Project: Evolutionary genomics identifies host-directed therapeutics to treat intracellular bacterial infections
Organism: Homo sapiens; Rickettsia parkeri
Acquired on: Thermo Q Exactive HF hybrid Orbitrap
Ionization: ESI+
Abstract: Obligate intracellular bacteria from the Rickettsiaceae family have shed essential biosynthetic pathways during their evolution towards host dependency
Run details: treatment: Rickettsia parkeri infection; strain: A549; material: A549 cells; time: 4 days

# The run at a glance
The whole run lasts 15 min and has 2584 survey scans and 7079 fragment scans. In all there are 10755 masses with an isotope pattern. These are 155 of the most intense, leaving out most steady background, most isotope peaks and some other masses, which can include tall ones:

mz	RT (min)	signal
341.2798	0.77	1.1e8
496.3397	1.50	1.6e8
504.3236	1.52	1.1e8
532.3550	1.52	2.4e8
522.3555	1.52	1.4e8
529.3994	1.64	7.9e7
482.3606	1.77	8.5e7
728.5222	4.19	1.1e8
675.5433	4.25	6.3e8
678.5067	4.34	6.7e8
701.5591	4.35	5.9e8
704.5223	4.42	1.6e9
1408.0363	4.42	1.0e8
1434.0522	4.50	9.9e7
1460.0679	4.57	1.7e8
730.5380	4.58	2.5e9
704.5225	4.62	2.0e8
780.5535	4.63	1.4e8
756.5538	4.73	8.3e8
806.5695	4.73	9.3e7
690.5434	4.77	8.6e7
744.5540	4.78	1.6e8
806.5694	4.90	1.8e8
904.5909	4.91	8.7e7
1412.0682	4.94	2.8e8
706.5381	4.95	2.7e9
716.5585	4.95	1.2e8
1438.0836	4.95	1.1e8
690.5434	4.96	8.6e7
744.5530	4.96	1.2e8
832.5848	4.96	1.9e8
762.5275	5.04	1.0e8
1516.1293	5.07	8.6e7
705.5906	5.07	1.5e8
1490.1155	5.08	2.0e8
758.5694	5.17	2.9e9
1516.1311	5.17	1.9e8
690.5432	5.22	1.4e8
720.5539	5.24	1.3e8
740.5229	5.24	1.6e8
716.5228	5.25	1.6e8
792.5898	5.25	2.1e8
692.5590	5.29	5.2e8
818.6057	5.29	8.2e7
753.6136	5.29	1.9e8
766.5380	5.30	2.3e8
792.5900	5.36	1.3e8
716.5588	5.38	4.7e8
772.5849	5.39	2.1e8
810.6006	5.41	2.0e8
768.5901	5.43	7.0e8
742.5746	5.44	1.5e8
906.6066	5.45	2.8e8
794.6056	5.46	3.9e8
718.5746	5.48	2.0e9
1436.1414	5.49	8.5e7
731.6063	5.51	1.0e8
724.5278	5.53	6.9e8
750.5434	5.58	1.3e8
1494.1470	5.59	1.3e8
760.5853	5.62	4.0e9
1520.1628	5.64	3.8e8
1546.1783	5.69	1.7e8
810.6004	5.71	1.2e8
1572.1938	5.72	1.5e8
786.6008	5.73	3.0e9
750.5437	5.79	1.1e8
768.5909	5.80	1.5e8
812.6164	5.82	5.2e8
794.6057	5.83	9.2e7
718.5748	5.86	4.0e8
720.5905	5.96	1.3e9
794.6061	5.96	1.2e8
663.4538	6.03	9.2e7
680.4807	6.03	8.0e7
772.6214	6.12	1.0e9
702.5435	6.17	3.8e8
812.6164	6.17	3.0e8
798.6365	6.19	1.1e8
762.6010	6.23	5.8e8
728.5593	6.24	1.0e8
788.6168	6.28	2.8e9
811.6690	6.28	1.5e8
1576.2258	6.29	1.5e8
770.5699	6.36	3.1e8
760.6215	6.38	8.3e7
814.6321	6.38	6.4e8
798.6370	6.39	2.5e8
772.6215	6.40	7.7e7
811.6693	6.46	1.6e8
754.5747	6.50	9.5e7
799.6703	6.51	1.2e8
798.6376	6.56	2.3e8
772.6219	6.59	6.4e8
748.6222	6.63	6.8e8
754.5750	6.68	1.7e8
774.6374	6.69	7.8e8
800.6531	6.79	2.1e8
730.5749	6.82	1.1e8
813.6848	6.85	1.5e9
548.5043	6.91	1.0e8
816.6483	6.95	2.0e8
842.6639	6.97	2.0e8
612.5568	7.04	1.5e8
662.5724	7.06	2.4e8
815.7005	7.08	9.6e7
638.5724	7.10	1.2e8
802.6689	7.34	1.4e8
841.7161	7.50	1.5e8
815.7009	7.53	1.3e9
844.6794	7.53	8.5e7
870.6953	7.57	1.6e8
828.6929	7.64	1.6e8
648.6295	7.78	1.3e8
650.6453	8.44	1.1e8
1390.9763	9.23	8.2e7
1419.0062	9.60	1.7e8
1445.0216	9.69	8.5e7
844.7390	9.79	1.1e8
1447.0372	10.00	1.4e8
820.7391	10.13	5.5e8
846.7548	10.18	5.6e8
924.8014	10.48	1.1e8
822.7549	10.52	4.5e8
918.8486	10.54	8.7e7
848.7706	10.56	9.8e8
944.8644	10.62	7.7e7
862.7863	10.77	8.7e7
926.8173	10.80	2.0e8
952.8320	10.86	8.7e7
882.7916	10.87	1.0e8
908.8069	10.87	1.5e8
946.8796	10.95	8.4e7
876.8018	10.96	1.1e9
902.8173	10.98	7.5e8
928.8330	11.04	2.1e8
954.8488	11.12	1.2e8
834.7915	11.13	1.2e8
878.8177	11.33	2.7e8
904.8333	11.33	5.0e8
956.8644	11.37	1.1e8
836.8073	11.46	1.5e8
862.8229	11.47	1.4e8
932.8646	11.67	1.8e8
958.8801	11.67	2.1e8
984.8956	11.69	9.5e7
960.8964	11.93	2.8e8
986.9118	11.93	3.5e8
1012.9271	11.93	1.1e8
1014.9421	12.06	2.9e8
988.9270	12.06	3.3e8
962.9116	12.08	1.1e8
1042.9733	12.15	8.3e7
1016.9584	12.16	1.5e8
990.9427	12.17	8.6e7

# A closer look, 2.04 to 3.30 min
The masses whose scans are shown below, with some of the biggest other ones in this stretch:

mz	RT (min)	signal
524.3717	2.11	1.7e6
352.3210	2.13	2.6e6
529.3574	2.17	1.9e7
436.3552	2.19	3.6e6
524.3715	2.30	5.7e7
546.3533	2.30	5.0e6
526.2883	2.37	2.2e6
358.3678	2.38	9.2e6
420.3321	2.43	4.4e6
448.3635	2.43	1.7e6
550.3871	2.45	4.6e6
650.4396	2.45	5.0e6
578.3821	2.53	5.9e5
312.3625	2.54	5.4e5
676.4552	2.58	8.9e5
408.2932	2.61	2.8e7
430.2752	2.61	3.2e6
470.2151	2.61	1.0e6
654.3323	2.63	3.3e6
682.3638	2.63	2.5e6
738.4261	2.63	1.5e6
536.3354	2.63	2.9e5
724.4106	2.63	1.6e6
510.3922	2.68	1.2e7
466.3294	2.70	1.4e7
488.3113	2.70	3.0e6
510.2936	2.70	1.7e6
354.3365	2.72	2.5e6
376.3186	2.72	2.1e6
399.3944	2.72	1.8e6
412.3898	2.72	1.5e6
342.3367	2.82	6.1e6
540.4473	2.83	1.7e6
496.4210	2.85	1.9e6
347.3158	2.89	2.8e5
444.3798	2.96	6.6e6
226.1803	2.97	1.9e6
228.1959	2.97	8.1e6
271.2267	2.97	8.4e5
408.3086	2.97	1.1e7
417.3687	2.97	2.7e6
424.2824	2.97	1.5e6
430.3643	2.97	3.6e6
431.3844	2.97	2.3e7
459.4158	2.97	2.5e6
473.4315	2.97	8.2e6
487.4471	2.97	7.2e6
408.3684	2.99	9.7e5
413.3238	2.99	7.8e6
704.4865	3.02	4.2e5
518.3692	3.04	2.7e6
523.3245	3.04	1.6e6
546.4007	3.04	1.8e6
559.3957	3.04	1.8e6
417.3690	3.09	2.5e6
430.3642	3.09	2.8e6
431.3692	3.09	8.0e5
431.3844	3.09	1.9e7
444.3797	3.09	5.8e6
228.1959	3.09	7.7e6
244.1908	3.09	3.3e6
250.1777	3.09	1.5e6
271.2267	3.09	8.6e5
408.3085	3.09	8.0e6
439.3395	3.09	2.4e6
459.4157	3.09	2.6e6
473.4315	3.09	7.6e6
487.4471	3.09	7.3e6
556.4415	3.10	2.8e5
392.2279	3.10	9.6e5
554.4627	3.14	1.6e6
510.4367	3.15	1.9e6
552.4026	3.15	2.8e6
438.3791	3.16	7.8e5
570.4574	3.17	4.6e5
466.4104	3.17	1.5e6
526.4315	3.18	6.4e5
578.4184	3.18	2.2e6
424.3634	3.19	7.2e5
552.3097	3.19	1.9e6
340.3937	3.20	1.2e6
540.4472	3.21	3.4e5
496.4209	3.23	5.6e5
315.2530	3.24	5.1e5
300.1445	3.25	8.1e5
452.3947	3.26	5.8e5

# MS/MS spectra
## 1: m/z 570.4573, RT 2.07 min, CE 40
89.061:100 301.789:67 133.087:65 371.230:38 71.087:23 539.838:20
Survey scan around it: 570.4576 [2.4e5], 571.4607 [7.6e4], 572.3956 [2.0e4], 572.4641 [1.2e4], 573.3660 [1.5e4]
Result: Best ion formula, uncertain: C29H64NO9+. Estimated probability 0.59.
Peaks: m/z 71.087 C5H11+; m/z 89.061 C4H9O2+; m/z 133.087 C6H13O3+; m/z 371.230 C16H35O9+

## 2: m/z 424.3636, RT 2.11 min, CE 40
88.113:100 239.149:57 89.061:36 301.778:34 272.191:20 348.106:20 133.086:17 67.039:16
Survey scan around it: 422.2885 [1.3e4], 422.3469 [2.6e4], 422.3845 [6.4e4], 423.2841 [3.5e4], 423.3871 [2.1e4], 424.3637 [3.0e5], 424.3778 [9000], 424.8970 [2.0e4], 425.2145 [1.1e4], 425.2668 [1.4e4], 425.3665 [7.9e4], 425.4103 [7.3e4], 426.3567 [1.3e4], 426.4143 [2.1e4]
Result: Ion formula C22H50NO6+; adduct and structure open. A better scan would help confirm this. Estimated probability 0.92.

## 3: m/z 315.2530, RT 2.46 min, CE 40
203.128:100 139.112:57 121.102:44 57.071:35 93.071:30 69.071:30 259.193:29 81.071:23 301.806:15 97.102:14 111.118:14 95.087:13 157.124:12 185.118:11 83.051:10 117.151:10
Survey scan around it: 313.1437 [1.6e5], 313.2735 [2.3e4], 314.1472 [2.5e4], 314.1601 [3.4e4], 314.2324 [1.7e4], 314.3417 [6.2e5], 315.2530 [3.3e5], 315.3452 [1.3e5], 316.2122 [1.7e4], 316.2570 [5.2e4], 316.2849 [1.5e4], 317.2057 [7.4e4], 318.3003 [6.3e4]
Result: [M+H]+ of C18H34O4, probably Dibutyl sebacate, CCCCOC(=O)CCCCCCCCC(=O)OCCCC. Estimated probability 0.88.
Peaks: m/z 57.071 C4H9+ from *CCCC; m/z 69.071 C5H9+; m/z 81.071 C6H9+; m/z 93.071 C7H9+; m/z 95.087 C7H11+; m/z 97.102 C7H13+; m/z 111.118 C8H15+; m/z 121.102 C9H13+; m/z 139.112 C9H15O+; m/z 157.124 C9H17O2+ from *CCCCC(=O)OCCCC; m/z 185.118 C10H17O3+; m/z 203.128 C10H19O4+
Ranked candidates for C18H34O4 [M+H]+: Dibutyl sebacate, CCCCOC(=O)CCCCCCCCC(=O)OCCCC (88%); none of these (12%)

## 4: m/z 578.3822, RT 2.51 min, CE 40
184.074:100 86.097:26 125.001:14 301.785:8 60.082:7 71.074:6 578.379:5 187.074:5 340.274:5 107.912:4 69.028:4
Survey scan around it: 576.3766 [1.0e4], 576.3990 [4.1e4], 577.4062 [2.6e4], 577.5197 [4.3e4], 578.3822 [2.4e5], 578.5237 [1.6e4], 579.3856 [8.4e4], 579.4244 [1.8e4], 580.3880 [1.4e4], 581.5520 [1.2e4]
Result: Ion C29H57NO8P+, likely [M+H]+ of C29H56NO8P; structure open. Estimated probability 0.80.
Peaks: m/z 60.082 C3H10N+; m/z 86.097 C5H12N+; m/z 125.001 C2H6O4P+; m/z 184.074 C5H15NO4P+; m/z 187.074 C5H16O5P+; m/z 578.379 precursor

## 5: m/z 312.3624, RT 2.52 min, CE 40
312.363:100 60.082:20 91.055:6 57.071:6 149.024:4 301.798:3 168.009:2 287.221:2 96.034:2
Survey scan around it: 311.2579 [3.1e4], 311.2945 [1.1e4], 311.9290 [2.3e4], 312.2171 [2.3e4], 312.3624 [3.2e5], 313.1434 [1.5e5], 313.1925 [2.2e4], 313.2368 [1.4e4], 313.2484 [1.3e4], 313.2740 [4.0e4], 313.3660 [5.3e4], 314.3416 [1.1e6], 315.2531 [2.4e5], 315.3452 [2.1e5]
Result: [M]+ of C21H46N; a weak lead is trimethyl(octadecyl)azanium, CCCCCCCCCCCCCCCCCC[N+](C)(C)C or something close to it. Estimated probability 0.66.
Peaks: m/z 57.071 C4H9+; m/z 60.082 C3H10N+; m/z 312.363 precursor

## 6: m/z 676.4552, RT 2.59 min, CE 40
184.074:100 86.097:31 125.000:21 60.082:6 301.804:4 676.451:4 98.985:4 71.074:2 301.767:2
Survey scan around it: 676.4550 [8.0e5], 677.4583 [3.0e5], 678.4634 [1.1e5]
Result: Best ion formula, uncertain: C35H67NO9P+.
Peaks: m/z 60.082 C3H10N+; m/z 86.097 C5H12N+; m/z 125.000 C2H6O4P+; m/z 184.074 C5H15NO4P+; m/z 676.451 precursor

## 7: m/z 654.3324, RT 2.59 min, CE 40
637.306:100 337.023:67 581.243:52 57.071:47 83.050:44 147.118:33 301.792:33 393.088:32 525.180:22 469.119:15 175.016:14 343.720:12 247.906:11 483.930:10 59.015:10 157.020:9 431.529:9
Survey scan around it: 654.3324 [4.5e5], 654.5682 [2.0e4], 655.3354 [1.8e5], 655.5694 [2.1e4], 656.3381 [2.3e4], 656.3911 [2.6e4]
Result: Best ion formula, uncertain: C33H54NO8P2+. A better scan would help confirm this.

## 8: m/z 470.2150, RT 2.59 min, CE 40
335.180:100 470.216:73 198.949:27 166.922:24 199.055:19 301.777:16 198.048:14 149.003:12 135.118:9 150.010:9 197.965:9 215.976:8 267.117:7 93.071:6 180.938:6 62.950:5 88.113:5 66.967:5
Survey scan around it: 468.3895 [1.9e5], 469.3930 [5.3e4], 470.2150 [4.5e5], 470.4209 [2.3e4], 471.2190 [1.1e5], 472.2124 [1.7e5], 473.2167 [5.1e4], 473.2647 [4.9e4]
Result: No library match. No confident formula. Fragments with one fitting formula: 135.118 C10H15+, 93.071 C7H9+.

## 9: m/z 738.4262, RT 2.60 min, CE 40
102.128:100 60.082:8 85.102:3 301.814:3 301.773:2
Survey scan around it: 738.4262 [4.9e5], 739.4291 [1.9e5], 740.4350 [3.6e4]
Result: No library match. Candidate ion formulas, none certain: C35H64NO15+ 0.24. Fragments with one fitting formula: 102.128 C6H16N+, 60.082 C3H10N+.

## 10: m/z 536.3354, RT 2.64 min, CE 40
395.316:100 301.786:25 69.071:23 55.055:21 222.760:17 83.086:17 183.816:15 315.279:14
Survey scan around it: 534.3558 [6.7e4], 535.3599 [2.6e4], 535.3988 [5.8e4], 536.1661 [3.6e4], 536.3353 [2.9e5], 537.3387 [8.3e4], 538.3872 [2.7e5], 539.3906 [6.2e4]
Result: Ion formula C26H51NO8P+; adduct and structure open.

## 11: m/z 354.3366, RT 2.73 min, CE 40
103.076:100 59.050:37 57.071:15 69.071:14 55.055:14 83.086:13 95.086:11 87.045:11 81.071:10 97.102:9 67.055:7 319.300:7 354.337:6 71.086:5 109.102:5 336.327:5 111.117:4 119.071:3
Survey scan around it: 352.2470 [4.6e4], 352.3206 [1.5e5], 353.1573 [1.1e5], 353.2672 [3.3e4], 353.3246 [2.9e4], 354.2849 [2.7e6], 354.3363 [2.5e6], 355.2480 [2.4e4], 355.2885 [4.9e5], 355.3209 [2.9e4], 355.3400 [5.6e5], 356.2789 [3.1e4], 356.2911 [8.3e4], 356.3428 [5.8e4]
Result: Best ion formula, uncertain: C22H44NO2+. Estimated probability 0.50. The spectrum may be mixed.
Peaks: m/z 55.055 C4H7+; m/z 57.071 C4H9+; m/z 59.050 C3H7O+; m/z 67.055 C5H7+; m/z 69.071 C5H9+; m/z 71.086 C5H11+; m/z 81.071 C6H9+; m/z 83.086 C6H11+; m/z 87.045 C4H7O2+; m/z 95.086 C7H11+; m/z 97.102 C7H13+; m/z 103.076 C5H11O2+; m/z 109.102 C8H13+; m/z 111.117 C8H15+; m/z 354.337 precursor

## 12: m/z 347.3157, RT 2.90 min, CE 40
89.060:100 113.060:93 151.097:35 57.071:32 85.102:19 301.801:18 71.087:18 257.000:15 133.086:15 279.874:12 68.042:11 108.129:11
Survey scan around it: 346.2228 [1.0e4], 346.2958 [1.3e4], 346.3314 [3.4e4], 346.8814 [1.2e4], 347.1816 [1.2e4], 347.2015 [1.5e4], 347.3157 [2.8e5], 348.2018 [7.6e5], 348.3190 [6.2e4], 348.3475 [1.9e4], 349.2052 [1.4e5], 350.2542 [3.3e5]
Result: [M+H]+ of C20H42O4; a weak lead is 2-[2-(2-tetradecoxyethoxy)ethoxy]ethanol, CCCCCCCCCCCCCCOCCOCCOCCO or something close to it. Estimated probability 0.66.
Peaks: m/z 57.071 C4H9+; m/z 71.087 C5H11+; m/z 85.102 C6H13+; m/z 113.060 C6H9O2+; m/z 151.097 C6H15O4+

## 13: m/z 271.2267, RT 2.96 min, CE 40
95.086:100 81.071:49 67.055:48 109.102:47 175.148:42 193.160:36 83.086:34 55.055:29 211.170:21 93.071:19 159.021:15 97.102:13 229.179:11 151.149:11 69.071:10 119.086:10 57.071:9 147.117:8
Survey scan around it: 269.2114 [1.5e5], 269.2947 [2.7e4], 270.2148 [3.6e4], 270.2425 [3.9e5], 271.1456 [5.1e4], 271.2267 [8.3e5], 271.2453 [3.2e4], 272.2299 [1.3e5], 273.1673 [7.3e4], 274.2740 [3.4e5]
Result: Ion C16H31O3+, likely [M+H]+ of C16H30O3; structure open. Estimated probability 0.75.
Peaks: m/z 55.055 C4H7+; m/z 57.071 C4H9+; m/z 67.055 C5H7+; m/z 69.071 C5H9+; m/z 81.071 C6H9+; m/z 83.086 C6H11+; m/z 93.071 C7H9+; m/z 95.086 C7H11+; m/z 97.102 C7H13+; m/z 109.102 C8H13+; m/z 119.086 C9H11+; m/z 147.117 C11H15+; m/z 151.149 C11H19+; m/z 175.148 C13H19+; m/z 193.160 C13H21O+; m/z 211.170 C13H23O2+ (C3H8O lost)

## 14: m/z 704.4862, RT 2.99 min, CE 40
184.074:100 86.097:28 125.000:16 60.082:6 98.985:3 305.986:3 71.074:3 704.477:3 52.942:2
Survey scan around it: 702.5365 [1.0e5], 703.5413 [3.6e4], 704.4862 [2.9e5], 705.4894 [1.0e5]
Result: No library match. Candidate ion formulas, none certain: C37H71NO9P+ 0.83. Top candidate: [M+H]+ of C37H70NO9P. Assuming C37H71NO9P+: peaks explained: 184.074 C5H15NO4P+, 125.000 C2H6O4P+, 86.097 C5H12N+, 60.082 C3H10N+.

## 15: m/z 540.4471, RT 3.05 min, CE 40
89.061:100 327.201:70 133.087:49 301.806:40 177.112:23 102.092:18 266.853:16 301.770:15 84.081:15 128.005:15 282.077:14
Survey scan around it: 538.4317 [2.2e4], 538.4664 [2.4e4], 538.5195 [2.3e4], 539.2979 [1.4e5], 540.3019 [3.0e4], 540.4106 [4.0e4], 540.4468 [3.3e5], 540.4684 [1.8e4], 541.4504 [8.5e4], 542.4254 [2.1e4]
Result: Best ion formula, uncertain: C28H62NO8+. This spectrum alone may not be enough to confirm it.

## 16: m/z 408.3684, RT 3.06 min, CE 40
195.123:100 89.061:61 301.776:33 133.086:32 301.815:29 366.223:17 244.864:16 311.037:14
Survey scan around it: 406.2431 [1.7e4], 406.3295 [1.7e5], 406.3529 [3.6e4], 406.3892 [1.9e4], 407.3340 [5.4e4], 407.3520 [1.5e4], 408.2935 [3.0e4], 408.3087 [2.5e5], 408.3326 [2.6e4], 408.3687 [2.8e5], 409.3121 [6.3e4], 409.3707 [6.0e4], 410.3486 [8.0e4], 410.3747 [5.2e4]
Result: Ion C22H50NO5+, likely [M+NH4]+ of C22H46O5; structure open. Estimated probability 0.80. The spectrum may be mixed.
Peaks: m/z 195.123 C8H19O5+
Ranked candidates for C22H46O5 [M+NH4]+: 2-[2-[2-(2-tetradecoxyethoxy)ethoxy]ethoxy]ethanol, CCCCCCCCCCCCCCOCCOCCOCCOCCO (29%); CCCCCCCCCCCCC(C)OCCOCCOCCOCCO (in silico) (3%); none of these (68%)

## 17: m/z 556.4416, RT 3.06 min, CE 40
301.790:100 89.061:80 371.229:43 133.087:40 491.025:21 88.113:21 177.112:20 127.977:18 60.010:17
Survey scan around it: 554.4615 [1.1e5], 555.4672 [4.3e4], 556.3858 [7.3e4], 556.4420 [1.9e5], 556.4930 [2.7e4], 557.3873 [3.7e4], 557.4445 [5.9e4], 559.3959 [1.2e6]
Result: Best ion formula, uncertain: C28H62NO9+.

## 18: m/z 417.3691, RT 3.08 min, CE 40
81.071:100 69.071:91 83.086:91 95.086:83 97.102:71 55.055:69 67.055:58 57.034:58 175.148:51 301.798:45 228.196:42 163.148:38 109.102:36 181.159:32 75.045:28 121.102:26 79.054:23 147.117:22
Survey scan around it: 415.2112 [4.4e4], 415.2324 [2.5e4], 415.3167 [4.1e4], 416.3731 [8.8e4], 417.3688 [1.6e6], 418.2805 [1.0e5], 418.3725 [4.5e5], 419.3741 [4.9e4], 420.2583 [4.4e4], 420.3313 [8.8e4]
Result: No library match. No confident formula. Fragments with one fitting formula: 121.102 C9H13+, 109.102 C8H13+, 97.102 C7H13+, 95.086 C7H11+, 83.086 C6H11+, 81.071 C6H9+, 79.054 C6H7+, 75.045 C3H7O2+, 69.071 C5H9+.

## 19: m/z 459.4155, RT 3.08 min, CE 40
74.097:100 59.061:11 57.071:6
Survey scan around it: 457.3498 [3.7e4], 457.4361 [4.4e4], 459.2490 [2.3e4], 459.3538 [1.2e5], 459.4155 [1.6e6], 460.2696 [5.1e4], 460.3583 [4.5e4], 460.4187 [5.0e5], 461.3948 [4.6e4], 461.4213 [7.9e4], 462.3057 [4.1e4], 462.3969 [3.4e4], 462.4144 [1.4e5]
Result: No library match. Candidate ion formulas, none certain: C26H55N2O4+ 0.39. Fragments with one fitting formula: 74.097 C4H12N+.

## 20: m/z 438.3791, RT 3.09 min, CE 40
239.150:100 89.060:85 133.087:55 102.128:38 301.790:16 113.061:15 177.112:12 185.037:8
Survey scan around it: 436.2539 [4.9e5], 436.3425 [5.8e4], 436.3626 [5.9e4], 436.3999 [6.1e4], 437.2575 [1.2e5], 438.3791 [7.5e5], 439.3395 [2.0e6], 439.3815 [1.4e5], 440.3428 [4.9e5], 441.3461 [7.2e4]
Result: Best ion formula, uncertain: C23H52NO6+. Estimated probability 0.75.
Peaks: m/z 113.061 C6H9O2+; m/z 239.150 C10H23O6+

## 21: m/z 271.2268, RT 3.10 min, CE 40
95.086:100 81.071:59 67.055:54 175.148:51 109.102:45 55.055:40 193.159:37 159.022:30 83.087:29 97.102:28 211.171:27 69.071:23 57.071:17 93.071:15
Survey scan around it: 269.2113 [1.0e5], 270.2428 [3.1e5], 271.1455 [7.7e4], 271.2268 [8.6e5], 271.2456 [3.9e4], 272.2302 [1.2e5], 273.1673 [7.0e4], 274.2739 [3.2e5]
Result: Ion C16H31O3+, likely [M+H]+ of C16H30O3; structure open. Estimated probability 0.75.
Peaks: m/z 55.055 C4H7+; m/z 57.071 C4H9+; m/z 67.055 C5H7+; m/z 69.071 C5H9+; m/z 81.071 C6H9+; m/z 83.087 C6H11+; m/z 93.071 C7H9+; m/z 95.086 C7H11+; m/z 97.102 C7H13+; m/z 109.102 C8H13+; m/z 175.148 C13H19+; m/z 193.159 C13H21O+; m/z 211.171 C13H23O2+ (C3H8O lost)

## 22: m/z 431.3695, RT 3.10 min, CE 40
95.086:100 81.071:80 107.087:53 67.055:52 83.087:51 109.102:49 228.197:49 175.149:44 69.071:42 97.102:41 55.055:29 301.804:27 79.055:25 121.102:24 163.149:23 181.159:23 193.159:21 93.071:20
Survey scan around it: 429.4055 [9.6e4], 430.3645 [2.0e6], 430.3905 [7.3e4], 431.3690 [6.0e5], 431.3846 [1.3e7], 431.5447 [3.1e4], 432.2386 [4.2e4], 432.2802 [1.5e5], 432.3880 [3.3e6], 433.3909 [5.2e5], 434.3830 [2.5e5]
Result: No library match. No confident formula. Fragments with one fitting formula: 163.149 C12H19+, 121.102 C9H13+, 109.102 C8H13+, 107.087 C8H11+, 97.102 C7H13+, 95.086 C7H11+, 93.071 C7H9+, 81.071 C6H9+. The spectrum may be mixed.

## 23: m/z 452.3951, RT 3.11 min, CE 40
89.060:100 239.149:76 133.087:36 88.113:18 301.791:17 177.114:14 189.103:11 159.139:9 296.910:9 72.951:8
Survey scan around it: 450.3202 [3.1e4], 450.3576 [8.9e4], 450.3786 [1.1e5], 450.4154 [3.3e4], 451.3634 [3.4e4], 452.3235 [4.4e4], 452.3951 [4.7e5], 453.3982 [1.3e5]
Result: [M+NH4]+ of C24H50O6; probably CCCCCCCCCCCCCCOCCOCCOCCOCCOCCO or a near isomer. Estimated probability 0.72. Likely class: Organooxygen compounds.
Peaks: m/z 159.139 C9H19O2+

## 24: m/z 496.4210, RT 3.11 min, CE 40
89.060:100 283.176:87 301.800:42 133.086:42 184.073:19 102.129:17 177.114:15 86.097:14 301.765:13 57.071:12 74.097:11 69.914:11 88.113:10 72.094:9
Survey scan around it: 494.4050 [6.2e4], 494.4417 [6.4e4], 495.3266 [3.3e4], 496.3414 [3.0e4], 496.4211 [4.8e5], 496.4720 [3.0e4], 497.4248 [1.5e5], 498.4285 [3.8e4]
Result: Ion C26H58NO7+, likely [M+NH4]+ of C26H54O7; structure open. Estimated probability 0.72.
Peaks: m/z 57.071 C4H9+
Ranked candidates for C26H54O7 [M+NH4]+: 3,6,9,12,15,18-Hexaoxadotriacontan-1-ol, CCCCCCCCCCCCCCOCCOCCOCCOCCOCCOCCO (27%); none of these (73%)

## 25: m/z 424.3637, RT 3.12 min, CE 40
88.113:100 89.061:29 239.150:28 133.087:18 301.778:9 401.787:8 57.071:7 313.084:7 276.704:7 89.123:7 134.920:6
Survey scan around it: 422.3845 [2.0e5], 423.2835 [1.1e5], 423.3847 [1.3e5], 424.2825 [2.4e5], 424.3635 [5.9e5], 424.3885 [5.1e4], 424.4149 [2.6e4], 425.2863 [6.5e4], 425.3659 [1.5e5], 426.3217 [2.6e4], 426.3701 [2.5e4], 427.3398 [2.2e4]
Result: Best ion formula, uncertain: C22H50NO6+. Estimated probability 0.86.
Peaks: m/z 57.071 C4H9+; m/z 239.150 C10H23O6+

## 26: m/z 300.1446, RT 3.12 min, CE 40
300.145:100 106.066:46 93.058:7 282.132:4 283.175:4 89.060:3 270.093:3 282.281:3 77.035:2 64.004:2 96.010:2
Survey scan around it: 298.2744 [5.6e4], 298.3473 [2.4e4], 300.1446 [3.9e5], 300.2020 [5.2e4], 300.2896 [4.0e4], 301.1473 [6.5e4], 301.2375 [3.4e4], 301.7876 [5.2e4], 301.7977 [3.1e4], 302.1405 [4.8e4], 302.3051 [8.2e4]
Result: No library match. Candidate ion formulas, none certain: C14H22NO6+ 0.89. Top candidate: [M+H]+ of C14H21NO6. Assuming C14H22NO6+: assigned ions: 106.066 C7H8N+, 89.060 C4H9O2+.

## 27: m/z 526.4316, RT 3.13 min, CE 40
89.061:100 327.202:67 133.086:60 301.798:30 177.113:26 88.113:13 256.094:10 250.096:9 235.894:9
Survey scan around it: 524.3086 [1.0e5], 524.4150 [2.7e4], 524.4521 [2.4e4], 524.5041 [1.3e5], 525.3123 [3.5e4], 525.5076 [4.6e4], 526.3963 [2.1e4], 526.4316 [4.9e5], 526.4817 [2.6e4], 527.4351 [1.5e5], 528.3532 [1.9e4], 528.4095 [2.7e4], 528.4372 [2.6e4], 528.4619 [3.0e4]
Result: Ion C27H60NO8+, likely [M+NH4]+ of C27H56O8; structure open. Estimated probability 0.89.
Ranked candidates for C27H56O8 [M+NH4]+: CCCCCCCCCCCCCOCCOCCOCCOCCOCCOCCOCCO (26%); CCCCCCCCCCCC(C)OCCOCCOCCOCCOCCOCCOCCO (in silico) (6%); none of these (68%)

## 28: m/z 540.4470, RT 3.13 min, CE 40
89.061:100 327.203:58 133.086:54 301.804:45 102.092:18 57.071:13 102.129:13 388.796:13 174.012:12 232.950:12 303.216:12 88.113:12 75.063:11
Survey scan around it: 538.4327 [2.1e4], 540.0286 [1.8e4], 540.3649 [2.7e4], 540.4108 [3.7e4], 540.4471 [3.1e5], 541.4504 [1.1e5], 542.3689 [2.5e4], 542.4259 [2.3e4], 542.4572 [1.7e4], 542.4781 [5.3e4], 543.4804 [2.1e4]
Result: [M+NH4]+ of C28H58O8; a weak lead is CCCCCCCCCCCCCCOCCOCCOCCOCCOCCOCCOCCO or something close to it. Estimated probability 0.55.
Peaks: m/z 57.071 C4H9+; m/z 327.203 C14H31O8+

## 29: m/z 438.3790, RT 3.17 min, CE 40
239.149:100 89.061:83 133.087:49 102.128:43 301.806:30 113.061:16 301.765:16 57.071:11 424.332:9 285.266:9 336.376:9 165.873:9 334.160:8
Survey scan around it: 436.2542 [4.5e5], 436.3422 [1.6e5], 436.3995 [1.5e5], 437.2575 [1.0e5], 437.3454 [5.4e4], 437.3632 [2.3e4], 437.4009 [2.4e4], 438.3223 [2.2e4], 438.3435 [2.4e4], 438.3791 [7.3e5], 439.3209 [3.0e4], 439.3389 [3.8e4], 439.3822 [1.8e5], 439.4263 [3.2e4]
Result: Ion formula C23H52NO6+; adduct and structure open. A better scan would help confirm this. Estimated probability 0.94.
Peaks: m/z 57.071 C4H9+; m/z 113.061 C6H9O2+

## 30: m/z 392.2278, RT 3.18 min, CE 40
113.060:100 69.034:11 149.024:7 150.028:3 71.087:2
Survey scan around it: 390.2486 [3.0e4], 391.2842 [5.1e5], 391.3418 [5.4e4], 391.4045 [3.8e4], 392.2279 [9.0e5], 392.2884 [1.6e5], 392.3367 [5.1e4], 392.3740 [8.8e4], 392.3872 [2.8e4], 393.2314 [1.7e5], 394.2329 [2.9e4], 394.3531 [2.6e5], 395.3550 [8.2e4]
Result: [M+NH4]+ of C18H30O8; best candidate, uncertain: C=C(C)C(=O)OCCOCCOCCOCCOCCOC(=O)C(=C)C. Estimated probability 0.69.
Peaks: m/z 69.034 C4H5O+; m/z 113.060 C6H9O2+; m/z 149.024 C8H5O3+
Ranked candidates for C18H30O8 [M+NH4]+: C=C(C)C(=O)OCCOCCOCCOCCOCCOC(=O)C(=C)C (69%); none of these (31%)

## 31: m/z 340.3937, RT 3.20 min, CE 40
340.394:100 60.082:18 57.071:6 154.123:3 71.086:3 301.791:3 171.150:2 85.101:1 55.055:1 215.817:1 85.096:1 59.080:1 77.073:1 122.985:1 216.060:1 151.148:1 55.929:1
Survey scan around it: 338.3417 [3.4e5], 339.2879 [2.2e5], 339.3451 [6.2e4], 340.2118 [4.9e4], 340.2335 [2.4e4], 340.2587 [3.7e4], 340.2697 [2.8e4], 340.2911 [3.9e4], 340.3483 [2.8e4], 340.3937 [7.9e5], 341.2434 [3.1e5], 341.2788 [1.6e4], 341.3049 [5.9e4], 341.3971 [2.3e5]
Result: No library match. No confident formula. Fragments with one fitting formula: 71.086 C5H11+, 55.055 C4H7+.

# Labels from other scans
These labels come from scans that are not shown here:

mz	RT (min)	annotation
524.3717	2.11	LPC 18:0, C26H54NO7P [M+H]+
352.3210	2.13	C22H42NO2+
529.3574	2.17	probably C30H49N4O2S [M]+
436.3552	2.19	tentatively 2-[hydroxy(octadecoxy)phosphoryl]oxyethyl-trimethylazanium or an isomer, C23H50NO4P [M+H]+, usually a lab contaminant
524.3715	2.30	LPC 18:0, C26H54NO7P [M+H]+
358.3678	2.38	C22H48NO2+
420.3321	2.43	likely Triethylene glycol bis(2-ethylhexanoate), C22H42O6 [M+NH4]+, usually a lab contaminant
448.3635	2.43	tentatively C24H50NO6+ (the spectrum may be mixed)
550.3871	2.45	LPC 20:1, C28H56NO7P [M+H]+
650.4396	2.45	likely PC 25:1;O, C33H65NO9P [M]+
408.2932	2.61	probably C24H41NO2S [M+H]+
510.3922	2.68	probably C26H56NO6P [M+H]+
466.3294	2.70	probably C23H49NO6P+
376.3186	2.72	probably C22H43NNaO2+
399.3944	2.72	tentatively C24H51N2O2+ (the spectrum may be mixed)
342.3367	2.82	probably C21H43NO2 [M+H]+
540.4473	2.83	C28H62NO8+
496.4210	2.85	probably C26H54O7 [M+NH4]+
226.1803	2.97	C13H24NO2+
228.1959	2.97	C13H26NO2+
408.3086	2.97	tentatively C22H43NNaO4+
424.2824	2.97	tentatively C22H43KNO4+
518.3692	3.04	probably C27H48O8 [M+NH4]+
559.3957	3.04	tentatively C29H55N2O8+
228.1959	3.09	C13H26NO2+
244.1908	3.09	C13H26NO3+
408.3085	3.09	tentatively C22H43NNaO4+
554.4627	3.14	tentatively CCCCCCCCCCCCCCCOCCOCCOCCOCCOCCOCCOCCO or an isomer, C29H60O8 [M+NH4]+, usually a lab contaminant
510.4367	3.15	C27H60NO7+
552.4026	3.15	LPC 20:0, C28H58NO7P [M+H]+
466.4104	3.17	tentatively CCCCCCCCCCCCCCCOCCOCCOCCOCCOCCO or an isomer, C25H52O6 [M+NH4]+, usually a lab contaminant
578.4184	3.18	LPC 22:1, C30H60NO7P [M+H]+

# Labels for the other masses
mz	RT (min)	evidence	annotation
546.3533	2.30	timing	probably [M+Na]+ of the molecule that gives 524.3715 (LPC 18:0)
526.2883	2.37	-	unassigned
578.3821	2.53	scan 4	probably C29H56NO8P [M+H]+
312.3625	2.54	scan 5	tentatively trimethyl(octadecyl)azanium or an isomer, C21H46N [M]+, usually a lab contaminant
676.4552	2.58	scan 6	tentatively C35H67NO9P+
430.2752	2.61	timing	probably [M+Na]+ of the molecule that gives 408.2932 (C24H41NO2S)
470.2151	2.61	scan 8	unassigned
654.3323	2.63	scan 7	tentatively C33H54NO8P2+
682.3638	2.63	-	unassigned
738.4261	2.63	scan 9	unassigned
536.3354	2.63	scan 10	probably C26H51NO8P+
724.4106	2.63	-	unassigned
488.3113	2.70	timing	probably [M+Na]+ of the molecule that gives 466.3294 (C23H48NO6P)
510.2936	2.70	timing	probably [M+2Na-H]+ of the molecule that gives 466.3294 (C23H48NO6P)
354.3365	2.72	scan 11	tentatively C22H44NO2+ (the spectrum may be mixed)
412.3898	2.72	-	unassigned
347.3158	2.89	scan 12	tentatively 2-[2-(2-tetradecoxyethoxy)ethoxy]ethanol or an isomer, C20H42O4 [M+H]+, usually a lab contaminant
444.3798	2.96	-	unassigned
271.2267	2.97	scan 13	probably C16H30O3 [M+H]+
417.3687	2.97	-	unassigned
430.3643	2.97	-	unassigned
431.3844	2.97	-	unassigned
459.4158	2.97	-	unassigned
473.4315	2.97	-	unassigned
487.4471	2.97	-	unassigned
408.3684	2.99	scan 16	probably C22H46O5 [M+NH4]+ (the spectrum may be mixed)
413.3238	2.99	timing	probably [M+Na]+ of the molecule that gives 408.3684 (C22H46O5)
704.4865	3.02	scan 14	unassigned
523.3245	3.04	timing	probably [M+Na]+ of the molecule that gives 518.3692 (C27H48O8)
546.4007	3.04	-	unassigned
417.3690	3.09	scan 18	unassigned
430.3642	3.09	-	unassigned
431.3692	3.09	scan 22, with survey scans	probably an isotope peak of 430.3642
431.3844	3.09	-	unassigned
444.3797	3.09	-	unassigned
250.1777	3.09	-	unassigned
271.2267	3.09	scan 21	probably C16H30O3 [M+H]+
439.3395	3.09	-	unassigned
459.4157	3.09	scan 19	unassigned
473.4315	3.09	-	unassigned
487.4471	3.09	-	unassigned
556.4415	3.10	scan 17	tentatively C28H62NO9+
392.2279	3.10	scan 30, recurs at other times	tentatively C=C(C)C(=O)OCCOCCOCCOCCOCCOC(=O)C(=C)C, C18H30O8 [M+NH4]+, usually a lab contaminant (perhaps background, or a peak's tail)
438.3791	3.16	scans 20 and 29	tentatively C23H52NO6+
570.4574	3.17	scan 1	tentatively C29H64NO9+
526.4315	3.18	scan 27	probably C27H56O8 [M+NH4]+
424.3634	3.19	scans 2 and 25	probably C22H50NO6+
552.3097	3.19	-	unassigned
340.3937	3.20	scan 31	unassigned
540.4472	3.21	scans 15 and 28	tentatively CCCCCCCCCCCCCCOCCOCCOCCOCCOCCOCCOCCO or an isomer, C28H58O8 [M+NH4]+, usually a lab contaminant
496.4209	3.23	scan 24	probably C26H54O7 [M+NH4]+
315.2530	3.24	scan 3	likely Dibutyl sebacate, C18H34O4 [M+H]+, usually a lab contaminant
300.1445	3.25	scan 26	unassigned
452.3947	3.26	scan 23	likely CCCCCCCCCCCCCCOCCOCCOCCOCCOCCO or an isomer, C24H50O6 [M+NH4]+, usually a lab contaminant

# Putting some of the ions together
- At 2.30 min, 2 masses probably come from one molecule, LPC 18:0 (C26H54NO7P): 524.3715 [M+H]+ and 546.3533 [M+Na]+.
- At 2.61 min, 2 masses probably come from one molecule, C24H41NO2S: 408.2932 [M+H]+ and 430.2752 [M+Na]+.
- At 2.70 min, 3 masses probably come from one molecule, C23H48NO6P: 466.3294 [M+H]+, 488.3113 [M+Na]+ and 510.2936 [M+2Na-H]+.
- At 2.99 min, 2 masses probably come from one molecule, C22H46O5: 408.3684 [M+NH4]+ and 413.3238 [M+Na]+.
- At 3.04 min, 2 masses probably come from one molecule, C27H48O8: 518.3692 [M+NH4]+ and 523.3245 [M+Na]+.